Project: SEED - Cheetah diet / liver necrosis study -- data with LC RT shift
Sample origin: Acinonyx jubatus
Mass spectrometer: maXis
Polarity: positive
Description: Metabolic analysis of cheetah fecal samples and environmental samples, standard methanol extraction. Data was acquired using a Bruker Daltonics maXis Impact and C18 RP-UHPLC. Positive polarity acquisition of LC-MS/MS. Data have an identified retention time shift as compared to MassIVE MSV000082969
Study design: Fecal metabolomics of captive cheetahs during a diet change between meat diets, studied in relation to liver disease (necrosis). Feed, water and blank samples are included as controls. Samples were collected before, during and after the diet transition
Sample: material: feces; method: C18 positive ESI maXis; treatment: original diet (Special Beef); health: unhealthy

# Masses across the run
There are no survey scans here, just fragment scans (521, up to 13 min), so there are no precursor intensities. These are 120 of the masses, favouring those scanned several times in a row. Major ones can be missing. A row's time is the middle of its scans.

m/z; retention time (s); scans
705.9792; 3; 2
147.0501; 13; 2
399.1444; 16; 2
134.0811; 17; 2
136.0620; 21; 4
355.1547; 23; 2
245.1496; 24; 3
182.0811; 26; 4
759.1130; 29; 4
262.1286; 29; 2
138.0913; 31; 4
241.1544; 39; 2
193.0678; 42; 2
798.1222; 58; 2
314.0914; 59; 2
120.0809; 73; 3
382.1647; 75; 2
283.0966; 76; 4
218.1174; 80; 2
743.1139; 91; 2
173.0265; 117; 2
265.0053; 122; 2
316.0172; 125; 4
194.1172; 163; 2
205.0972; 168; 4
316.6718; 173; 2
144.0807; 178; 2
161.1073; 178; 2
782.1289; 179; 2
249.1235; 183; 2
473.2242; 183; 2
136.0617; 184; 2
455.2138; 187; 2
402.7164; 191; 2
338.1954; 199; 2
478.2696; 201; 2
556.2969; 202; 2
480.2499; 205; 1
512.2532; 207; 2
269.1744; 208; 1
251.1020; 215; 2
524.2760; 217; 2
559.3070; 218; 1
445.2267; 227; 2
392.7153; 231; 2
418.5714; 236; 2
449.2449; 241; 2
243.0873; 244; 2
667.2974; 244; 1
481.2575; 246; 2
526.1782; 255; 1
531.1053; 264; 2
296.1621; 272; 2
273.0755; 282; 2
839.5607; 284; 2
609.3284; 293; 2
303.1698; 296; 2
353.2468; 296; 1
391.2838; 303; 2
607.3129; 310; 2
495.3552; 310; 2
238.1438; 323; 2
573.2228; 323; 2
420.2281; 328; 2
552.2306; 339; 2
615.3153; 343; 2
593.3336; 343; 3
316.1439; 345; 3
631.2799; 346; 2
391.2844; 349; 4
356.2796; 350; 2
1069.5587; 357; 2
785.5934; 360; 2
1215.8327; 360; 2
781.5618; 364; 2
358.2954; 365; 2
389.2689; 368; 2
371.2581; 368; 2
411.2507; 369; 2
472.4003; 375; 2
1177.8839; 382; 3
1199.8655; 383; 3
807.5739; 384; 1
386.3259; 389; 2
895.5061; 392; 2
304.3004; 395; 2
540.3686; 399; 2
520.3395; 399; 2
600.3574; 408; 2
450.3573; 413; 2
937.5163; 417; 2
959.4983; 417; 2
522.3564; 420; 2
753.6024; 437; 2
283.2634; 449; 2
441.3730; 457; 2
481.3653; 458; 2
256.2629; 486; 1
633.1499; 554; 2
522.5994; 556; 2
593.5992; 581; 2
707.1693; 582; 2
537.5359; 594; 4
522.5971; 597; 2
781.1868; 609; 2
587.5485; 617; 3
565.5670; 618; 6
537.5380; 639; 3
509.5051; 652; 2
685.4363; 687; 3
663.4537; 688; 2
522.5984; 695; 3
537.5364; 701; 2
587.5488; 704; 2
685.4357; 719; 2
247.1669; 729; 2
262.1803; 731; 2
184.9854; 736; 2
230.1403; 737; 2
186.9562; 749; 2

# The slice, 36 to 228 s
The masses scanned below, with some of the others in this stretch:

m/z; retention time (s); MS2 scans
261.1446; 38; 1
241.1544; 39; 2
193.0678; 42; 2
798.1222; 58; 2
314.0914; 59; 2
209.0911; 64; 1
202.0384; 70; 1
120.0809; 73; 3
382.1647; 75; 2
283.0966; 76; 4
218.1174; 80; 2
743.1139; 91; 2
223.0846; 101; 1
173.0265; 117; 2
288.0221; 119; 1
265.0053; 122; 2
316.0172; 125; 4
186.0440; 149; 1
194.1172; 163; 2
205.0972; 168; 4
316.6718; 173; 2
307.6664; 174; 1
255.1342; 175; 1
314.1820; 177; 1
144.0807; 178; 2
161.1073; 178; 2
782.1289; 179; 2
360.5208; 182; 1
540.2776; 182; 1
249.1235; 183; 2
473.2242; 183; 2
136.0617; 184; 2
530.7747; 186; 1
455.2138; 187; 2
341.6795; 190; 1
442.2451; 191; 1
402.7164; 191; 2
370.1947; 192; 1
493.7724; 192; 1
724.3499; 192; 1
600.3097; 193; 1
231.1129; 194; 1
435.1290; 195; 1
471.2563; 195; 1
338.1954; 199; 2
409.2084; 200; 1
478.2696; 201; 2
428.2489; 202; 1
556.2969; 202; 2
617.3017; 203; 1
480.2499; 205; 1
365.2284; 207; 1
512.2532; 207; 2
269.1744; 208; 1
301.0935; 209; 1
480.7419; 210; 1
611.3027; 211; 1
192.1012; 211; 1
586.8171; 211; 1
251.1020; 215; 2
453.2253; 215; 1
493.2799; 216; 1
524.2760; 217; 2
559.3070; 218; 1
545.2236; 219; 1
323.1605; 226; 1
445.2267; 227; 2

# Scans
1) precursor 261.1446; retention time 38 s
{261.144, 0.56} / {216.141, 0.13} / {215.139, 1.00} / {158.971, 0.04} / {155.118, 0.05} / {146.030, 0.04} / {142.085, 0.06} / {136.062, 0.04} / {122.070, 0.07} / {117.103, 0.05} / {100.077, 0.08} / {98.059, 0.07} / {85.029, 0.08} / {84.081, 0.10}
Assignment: C11H21N2O5+; most likely C11H20N2O5 as [M+H]+. No structure assigned. Class: Carboxylic acids and derivatives. A better scan would help confirm this.
Fragment ions: 261.144: C11H21N2O5+ precursor; 215.139: C10H19N2O3+; 155.118: C8H15N2O+; 117.103: C5H13N2O+; 85.029: C4H5O2+; 84.081: C5H10N+

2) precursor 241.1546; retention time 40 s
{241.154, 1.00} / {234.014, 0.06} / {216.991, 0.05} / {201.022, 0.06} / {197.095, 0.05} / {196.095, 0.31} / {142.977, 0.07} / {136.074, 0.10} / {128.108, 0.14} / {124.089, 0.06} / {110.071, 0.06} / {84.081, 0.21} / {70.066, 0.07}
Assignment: Best ion formula, uncertain: C12H21N2O3+.

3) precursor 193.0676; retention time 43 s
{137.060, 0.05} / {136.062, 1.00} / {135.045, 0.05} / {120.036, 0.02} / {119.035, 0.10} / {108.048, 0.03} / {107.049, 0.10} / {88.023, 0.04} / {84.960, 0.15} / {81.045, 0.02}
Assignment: No formula scored well. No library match.

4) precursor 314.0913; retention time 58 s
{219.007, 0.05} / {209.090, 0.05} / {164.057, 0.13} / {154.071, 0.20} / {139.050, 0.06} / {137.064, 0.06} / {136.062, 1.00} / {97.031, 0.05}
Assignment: C11H16N5O4S+; most likely C11H15N5O4S as [M+H]+. No structure assigned.
Fragment ions: 164.057: C6H6N5O+; 139.050: C6H7N2O2+; 136.062: C5H6N5+

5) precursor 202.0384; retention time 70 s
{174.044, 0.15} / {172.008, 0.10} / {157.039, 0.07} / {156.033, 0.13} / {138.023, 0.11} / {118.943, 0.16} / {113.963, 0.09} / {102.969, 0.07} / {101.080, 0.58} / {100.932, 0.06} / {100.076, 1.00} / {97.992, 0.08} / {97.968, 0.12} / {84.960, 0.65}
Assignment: Precursor loses CO to 174.044, CH2O2 to 156.033, CH2O2 + H2O to 138.023. No formula scored well. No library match.

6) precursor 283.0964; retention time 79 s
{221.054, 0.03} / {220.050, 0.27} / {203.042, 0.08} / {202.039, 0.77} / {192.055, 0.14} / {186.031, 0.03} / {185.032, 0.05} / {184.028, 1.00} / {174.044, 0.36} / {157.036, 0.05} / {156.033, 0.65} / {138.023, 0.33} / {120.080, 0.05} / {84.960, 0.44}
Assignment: Likely calcium adduct ion: CaC11H19N2O4+.

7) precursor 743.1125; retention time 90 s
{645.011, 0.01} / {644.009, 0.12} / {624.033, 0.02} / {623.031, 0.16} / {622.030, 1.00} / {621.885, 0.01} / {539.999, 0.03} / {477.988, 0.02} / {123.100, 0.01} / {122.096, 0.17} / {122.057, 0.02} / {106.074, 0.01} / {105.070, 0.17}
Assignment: Low-mass fragments fit 122.096 C8H12N+, 105.070 C8H9+. No formula scored well. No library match.

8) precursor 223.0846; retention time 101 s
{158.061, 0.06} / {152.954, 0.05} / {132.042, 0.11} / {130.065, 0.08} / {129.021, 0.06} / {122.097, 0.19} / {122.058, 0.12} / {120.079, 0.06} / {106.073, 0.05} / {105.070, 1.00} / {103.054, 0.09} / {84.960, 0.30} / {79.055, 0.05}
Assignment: Low-mass fragments fit 130.065 C9H8N+, 105.070 C8H9+, 103.054 C8H7+. No formula scored well. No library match.

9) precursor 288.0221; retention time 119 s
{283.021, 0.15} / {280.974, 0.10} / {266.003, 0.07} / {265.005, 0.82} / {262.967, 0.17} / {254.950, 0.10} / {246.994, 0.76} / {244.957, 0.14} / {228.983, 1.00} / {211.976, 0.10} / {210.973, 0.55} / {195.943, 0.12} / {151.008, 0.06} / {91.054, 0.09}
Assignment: Reads as metal adduct ion.

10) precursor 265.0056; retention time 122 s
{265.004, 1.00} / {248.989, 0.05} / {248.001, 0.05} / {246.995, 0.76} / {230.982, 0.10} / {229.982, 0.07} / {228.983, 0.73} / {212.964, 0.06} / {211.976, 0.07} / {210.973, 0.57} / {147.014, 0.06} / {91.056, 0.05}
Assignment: Reads as inorganic or metal-containing ion.

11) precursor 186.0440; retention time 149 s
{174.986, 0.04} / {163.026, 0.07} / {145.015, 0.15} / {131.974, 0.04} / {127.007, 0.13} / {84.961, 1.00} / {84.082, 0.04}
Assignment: Likely calcium adduct ion: CaC6H12NO3+.

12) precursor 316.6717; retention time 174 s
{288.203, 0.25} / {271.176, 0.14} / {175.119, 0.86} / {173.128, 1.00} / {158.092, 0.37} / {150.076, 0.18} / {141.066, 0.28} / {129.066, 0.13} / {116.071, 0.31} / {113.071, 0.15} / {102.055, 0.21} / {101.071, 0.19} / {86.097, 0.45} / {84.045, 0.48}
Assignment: Low-mass fragments fit 116.071 C5H10NO2+, 113.071 C5H9N2O+, 102.055 C4H8NO2+, 101.071 C4H9N2O+, 84.045 C4H6NO+. No formula scored well. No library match.

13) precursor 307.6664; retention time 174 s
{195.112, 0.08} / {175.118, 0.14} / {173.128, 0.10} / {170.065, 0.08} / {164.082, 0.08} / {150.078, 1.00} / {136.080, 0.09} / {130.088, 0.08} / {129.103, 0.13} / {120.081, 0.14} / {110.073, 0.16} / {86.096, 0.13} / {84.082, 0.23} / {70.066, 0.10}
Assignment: Low-mass fragments fit 86.096 C5H12N+. No formula scored well. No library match.

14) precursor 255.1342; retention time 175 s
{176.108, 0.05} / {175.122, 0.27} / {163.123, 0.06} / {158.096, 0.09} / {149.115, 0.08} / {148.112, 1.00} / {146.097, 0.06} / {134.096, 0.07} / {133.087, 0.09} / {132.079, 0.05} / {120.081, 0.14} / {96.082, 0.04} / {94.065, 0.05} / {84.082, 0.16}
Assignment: C12H19N2O4+; most likely C12H18N2O4 as [M+H]+. No structure assigned.
Fragment ions: 176.108: C11H14NO+; 175.122: C11H15N2+; 163.123: C10H15N2+; 158.096: C11H12N+; 148.112: C10H14N+; 146.097: C10H12N+; 134.096: C9H12N+; 120.081: C8H10N+; 94.065: C6H8N+; 84.082: C5H10N+

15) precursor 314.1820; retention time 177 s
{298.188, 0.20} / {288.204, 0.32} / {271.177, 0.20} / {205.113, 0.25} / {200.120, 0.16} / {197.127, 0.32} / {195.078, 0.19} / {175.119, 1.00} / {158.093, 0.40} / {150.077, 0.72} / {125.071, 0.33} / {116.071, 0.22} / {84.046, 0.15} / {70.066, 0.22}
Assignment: Best ion formula, uncertain: C12H28NO8+. This spectrum alone may not be enough to confirm it.

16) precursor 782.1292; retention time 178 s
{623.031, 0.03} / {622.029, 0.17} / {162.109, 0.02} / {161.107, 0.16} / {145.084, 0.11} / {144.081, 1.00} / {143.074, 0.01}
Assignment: Low-mass fragments fit 161.107 C10H13N2+, 144.081 C10H10N+. No formula scored well. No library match.

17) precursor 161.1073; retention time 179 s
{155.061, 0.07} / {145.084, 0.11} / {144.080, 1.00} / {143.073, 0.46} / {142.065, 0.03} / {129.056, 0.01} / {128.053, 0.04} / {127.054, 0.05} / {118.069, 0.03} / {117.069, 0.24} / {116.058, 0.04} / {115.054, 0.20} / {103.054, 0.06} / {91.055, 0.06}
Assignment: [M+H]+ of C10H12N2, probably Tryptamine, NCCc1c[nH]c2ccccc12.
Possible structures for C10H12N2 [M+H]+ (probability): 83% Tryptamine, NCCc1c[nH]c2ccccc12; 17% none of these
Fragment ions: 144.080: C10H10N+; 143.073: C10H9N+•; 115.054: C9H7+; 103.054: C8H7+; 91.055: C7H7+

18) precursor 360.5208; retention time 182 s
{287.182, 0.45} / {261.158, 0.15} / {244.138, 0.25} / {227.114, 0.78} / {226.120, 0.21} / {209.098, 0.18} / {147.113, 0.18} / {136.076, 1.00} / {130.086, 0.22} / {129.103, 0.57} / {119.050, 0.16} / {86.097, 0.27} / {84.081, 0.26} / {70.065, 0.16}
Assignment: Low-mass fragments fit 147.113 C6H15N2O2+, 136.076 C8H10NO+, 129.103 C6H13N2O+, 86.097 C5H12N+, 84.081 C5H10N+, 70.065 C4H8N+. No formula scored well. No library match.

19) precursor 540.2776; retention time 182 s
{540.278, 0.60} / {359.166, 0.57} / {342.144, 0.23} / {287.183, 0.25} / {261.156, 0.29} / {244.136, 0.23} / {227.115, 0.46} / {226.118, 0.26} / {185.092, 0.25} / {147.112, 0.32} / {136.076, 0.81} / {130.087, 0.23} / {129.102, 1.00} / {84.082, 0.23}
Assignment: Low-mass fragments fit 136.076 C8H10NO+, 129.102 C6H13N2O+. No formula scored well. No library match.

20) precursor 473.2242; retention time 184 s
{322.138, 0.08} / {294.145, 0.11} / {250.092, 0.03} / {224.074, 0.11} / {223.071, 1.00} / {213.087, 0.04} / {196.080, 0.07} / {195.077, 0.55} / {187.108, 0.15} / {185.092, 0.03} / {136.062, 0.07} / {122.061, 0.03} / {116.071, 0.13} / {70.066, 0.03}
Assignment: Low-mass fragments fit 136.062 C5H6N5+, 116.071 C5H10NO2+. No formula scored well. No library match.

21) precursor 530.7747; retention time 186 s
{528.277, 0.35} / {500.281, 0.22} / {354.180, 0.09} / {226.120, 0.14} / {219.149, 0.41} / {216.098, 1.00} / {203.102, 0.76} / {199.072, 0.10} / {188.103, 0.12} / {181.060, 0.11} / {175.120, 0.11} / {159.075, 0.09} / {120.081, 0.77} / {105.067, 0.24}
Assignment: Low-mass fragments fit 120.081 C8H10N+. No formula scored well. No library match.

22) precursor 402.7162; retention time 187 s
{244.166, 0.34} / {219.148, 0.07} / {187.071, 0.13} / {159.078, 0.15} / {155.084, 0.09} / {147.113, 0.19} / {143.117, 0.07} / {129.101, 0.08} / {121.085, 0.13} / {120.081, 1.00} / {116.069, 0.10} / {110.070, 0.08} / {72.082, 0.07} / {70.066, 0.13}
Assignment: Low-mass fragments fit 147.113 C6H15N2O2+, 120.081 C8H10N+. No formula scored well. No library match.

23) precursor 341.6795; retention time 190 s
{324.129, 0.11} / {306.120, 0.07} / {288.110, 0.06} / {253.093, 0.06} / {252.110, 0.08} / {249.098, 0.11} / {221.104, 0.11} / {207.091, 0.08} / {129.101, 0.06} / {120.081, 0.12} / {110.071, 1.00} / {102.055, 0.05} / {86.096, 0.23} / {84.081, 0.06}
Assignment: Low-mass fragments fit 110.071 C5H8N3+, 102.055 C4H8NO2+, 86.096 C5H12N+, 84.081 C5H10N+. No formula scored well. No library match.

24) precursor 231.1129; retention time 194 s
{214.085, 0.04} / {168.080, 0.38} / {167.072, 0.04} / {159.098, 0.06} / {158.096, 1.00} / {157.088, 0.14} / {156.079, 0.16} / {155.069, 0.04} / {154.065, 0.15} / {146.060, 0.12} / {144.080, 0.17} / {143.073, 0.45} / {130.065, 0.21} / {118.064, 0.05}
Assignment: [M+H]+, C13H14N2O2, CC1NC(C(=O)O)Cc2c1[nH]c1ccccc21, Tetrahydroharman-3-carboxylic acid [level 2].
Fragment ions: 158.096: C11H12N+; 157.088: C11H11N+•; 154.065: C11H8N+; 146.060: C9H8NO+; 143.073: C10H9N+•; 130.065: C9H8N+ indolylmethyl (quinolinium); 118.064: C8H8N+

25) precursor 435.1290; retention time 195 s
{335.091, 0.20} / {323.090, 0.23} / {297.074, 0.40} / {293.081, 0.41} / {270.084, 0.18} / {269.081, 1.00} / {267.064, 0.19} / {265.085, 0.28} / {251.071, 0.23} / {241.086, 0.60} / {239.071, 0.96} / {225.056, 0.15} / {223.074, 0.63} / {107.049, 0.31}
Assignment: C21H23O10+; most likely C21H22O10 as [M+H]+. No structure assigned.
Possible structures for C21H22O10 [M+H]+ (probability): 24% O=C1c2ccc(O)c(C3OC(CO)C(O)C(O)C3O)c2OC1(O)Cc1ccc(O)cc1; 76% none of these
Fragment ions: 335.091: C20H15O5+; 293.081: C18H13O4+; 269.081: C16H13O4+; 265.085: C17H13O3+; 251.071: C16H11O3+; 241.086: C15H13O3+; 239.071: C15H11O3+; 107.049: C7H7O+

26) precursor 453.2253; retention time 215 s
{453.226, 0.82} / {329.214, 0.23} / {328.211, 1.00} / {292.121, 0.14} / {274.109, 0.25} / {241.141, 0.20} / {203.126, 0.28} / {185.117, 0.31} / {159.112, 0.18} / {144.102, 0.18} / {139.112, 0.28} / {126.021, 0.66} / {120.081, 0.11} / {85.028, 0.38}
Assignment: C19H37N2O8S+; most likely C19H36N2O8S as [M+H]+. No structure assigned.
Possible structures for C19H36N2O8S [M+H]+ (probability): 21% C[N+](C)(C)CC(CC(=O)[O-])OC(=O)CCCCCCCCC(=O)NCCS(=O)(=O)O (in silico); 79% none of these
Fragment ions: 453.226: C19H37N2O8S+ precursor; 328.211: C17H30NO5+; 292.121: C12H22NO5S+; 185.117: C10H17O3+; 159.112: C7H15N2O2+; 144.102: C7H14NO2+; 139.112: C9H15O+; 126.021: C2H8NO3S+; 120.081: C8H10N+; 85.028: C4H5O2+

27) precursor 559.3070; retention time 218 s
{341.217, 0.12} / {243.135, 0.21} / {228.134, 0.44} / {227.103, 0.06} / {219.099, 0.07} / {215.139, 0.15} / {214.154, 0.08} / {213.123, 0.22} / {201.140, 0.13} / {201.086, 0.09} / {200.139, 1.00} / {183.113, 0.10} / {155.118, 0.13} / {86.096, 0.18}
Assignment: C24H43N6O9+; most likely C24H42N6O9 as [M+H]+. No structure assigned.
Fragment ions: 341.217: C15H33O8+; 228.134: C10H18N3O3+; 219.099: C9H11N6O+; 215.139: C10H19N2O3+; 213.123: C10H17N2O3+; 201.086: C8H13N2O4+; 200.139: C9H18N3O2+; 183.113: C9H15N2O2+; 155.118: C8H15N2O+; 86.096: C5H12N+

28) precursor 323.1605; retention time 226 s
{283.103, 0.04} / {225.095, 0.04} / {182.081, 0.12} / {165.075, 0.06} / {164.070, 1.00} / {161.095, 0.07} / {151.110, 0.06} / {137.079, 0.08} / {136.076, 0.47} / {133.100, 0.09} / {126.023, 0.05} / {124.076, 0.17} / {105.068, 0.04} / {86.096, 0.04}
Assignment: The ion is C16H23N2O5+.
Fragment ions: 182.081: C9H12NO3+; 164.070: C9H10NO2+; 136.076: C8H10NO+; 124.076: C7H10NO+; 86.096: C5H12N+

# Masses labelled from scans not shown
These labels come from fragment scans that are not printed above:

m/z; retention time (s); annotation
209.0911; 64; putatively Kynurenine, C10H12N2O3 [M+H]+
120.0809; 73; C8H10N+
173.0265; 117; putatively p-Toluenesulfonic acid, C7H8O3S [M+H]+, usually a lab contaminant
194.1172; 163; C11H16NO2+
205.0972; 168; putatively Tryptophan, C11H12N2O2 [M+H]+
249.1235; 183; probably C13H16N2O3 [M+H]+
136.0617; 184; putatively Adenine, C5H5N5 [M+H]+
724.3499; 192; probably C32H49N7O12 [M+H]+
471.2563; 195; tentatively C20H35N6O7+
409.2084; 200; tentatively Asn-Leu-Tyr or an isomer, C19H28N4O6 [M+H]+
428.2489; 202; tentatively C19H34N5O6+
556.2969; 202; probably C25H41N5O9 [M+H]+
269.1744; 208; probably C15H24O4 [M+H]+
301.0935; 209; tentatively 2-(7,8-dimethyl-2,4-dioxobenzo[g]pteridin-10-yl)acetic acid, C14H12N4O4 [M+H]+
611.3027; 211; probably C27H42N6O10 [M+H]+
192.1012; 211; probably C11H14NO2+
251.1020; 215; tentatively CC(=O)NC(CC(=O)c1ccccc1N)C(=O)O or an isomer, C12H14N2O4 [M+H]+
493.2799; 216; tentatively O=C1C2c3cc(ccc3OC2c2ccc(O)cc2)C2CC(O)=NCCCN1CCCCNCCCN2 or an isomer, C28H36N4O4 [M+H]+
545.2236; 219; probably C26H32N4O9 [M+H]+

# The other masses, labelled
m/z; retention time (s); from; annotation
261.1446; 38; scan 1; probably C11H20N2O5 [M+H]+
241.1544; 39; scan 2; tentatively C12H21N2O3+
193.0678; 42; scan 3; unassigned
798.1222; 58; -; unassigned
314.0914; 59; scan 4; probably C11H15N5O4S [M+H]+
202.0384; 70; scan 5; unassigned
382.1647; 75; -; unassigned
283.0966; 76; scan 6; probably a calcium adduct ion
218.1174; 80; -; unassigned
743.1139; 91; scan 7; unassigned
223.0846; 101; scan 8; unassigned
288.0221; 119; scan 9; probably a metal adduct ion
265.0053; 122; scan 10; probably an inorganic or metal-containing ion
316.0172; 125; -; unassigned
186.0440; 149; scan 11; probably a calcium adduct ion
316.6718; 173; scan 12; unassigned
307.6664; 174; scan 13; unassigned
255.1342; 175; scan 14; probably C12H18N2O4 [M+H]+
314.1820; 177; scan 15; tentatively C12H28NO8+
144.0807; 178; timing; probably [M+H-NH3]+ of the molecule that gives 161.1073 (likely Tryptamine)
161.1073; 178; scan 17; likely Tryptamine, C10H12N2 [M+H]+
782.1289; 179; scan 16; unassigned
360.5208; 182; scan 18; unassigned
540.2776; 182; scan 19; unassigned
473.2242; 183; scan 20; unassigned
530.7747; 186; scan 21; unassigned
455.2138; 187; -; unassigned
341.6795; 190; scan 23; unassigned
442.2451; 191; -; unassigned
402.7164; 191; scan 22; unassigned
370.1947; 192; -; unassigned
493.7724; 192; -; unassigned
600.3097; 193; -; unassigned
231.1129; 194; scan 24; putatively Tetrahydroharman-3-carboxylic acid, C13H14N2O2 [M+H]+
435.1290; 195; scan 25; probably C21H22O10 [M+H]+
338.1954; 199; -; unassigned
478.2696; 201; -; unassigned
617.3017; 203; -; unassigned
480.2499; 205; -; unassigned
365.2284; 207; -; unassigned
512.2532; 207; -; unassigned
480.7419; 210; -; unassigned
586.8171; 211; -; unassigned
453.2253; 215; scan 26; probably C19H36N2O8S [M+H]+
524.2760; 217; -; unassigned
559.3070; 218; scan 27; probably C24H42N6O9 [M+H]+
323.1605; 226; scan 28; C16H23N2O5+
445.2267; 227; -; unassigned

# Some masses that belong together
- At 178 s, 2 masses probably come from one molecule, likely Tryptamine (C10H12N2): 161.1073 [M+H]+ and 144.0807 [M+H-NH3]+.